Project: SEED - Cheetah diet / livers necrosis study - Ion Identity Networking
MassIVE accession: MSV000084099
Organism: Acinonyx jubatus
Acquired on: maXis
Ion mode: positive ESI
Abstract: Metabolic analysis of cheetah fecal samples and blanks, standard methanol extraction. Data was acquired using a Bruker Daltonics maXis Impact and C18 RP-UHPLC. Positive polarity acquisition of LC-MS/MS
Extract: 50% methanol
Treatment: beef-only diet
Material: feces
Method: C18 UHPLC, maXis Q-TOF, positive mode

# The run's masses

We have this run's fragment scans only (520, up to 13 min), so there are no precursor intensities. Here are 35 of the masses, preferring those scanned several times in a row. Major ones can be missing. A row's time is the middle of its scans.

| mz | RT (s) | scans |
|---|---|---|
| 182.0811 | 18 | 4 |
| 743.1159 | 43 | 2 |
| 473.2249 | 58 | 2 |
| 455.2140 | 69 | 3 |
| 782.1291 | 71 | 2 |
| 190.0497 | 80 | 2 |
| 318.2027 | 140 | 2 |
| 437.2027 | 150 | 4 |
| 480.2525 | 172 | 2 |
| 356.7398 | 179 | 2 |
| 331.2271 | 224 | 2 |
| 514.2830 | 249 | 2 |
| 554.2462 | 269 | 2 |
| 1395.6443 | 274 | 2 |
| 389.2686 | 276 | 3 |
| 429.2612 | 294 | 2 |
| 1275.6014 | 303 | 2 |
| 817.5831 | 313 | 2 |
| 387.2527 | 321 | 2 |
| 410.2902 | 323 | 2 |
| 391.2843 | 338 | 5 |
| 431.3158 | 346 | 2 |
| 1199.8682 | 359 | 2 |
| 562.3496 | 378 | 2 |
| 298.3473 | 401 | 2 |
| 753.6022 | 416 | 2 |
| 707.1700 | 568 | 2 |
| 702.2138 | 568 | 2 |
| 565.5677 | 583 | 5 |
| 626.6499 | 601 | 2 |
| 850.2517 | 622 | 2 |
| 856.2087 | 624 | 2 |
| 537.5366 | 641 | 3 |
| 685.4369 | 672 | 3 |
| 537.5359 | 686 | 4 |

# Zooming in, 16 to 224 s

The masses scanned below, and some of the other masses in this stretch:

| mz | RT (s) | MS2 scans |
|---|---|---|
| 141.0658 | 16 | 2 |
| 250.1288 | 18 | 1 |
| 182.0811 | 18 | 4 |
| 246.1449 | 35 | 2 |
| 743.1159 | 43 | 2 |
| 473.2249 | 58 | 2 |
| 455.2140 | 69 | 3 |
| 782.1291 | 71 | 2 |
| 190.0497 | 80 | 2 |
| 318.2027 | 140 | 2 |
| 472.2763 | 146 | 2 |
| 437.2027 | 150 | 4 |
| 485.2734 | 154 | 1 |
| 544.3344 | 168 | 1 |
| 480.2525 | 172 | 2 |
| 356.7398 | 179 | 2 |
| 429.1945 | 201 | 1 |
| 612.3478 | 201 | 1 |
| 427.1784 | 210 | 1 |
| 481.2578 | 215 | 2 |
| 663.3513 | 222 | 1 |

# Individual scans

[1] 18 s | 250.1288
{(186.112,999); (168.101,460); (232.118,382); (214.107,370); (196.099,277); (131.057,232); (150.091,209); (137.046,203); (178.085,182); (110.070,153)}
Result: C10H20NO6+; most likely C10H19NO6 as [M+H]+. No structure assigned. This scan alone may not settle the call. Estimated probability 0.92.
Chance of each structure for C10H19NO6 [M+H]+: O=C(O)CCCCNCC1(O)OCC(O)C1O 0.13; O=C(O)CCCCNCC(=O)C(O)C(O)CO (in silico) 0.07; not listed 0.80

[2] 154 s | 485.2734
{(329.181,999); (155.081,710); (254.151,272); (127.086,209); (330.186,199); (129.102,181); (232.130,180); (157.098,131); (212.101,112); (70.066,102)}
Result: Peaks explained: 254.151 C12H20N3O3+, 155.081 C7H11N2O2+. C21H37N6O7+; most likely C21H36N6O7 as [M+H]+. No structure assigned. Estimated probability 0.80.

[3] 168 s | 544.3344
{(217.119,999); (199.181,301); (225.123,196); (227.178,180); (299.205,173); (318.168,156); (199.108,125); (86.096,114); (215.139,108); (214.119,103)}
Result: Peaks explained: 225.123 C11H17N2O3+, 217.119 C9H17N2O4+, 215.139 C10H19N2O3+, 199.181 C11H23N2O+, 199.108 C9H15N2O3+, 86.096 C5H12N+. Tentative composition C25H46N5O8+. Estimated probability 0.70.
Chance of each structure for C25H45N5O8 [M+H]+: CCC(C)C(NC(=O)C(N)CC(C)C)C(=O)NC(C(=O)N1CCCC1C(=O)NC(C(=O)O)C(C)O)C(C)O (in silico) 0.09; CCC(C)C(N)C(=O)NC(CC(C)C)C(=O)NC(C(=O)N1CCCC1C(=O)NC(C(=O)O)C(C)O)C(C)O (in silico) 0.06; not listed 0.85

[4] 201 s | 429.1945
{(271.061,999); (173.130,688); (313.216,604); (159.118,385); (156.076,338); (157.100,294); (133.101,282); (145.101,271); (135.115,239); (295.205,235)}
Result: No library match. Formula: undetermined. By mass alone: 156.076 C6H10N3O2+, 145.101 C11H13+, 133.101 C10H13+.

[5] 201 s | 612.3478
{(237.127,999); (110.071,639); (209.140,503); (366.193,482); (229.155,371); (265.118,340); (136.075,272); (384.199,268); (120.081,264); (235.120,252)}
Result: C31H46N7O6+; most likely C31H45N7O6 as [M+H]+. No structure assigned. This scan alone may not settle the call. Estimated probability 0.79.

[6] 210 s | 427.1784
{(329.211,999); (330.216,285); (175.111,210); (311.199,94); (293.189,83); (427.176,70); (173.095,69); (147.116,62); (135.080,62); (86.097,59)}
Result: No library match. Formula: undetermined. By mass alone: 135.080 C9H11O+, 86.097 C5H12N+.

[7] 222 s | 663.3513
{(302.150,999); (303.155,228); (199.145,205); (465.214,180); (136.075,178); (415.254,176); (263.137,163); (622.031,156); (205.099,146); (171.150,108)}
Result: [M+H]+ of C35H46N6O7; probably Tynorphin, CC(C)C(N)C(=O)NC(C(=O)NC(Cc1ccc(O)cc1)C(=O)N1CCCC1C(=O)NC(Cc1c[nH]c2ccccc12)C(=O)O)C(C)C or a near isomer. Estimated probability 0.72.

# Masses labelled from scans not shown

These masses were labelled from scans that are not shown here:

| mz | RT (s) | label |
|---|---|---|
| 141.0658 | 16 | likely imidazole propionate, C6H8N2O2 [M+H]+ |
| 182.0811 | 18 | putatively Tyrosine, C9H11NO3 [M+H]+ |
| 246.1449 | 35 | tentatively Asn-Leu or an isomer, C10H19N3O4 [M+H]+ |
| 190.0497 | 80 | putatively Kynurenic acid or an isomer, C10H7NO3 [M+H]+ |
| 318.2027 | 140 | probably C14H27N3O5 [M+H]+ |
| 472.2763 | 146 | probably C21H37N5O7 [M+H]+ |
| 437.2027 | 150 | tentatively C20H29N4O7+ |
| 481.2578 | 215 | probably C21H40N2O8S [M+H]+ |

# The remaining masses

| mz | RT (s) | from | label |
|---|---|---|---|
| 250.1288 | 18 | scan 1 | probably C10H19NO6 [M+H]+ |
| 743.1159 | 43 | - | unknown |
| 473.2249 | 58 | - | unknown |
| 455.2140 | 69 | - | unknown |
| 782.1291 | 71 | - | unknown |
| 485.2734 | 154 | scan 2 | probably C21H36N6O7 [M+H]+ |
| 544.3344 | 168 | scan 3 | tentatively C25H46N5O8+ |
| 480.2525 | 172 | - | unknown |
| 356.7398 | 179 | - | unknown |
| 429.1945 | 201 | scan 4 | unknown |
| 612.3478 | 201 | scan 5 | probably C31H45N7O6 [M+H]+ |
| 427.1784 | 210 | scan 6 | unknown |
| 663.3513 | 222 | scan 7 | likely Tynorphin or an isomer, C35H46N6O7 [M+H]+ |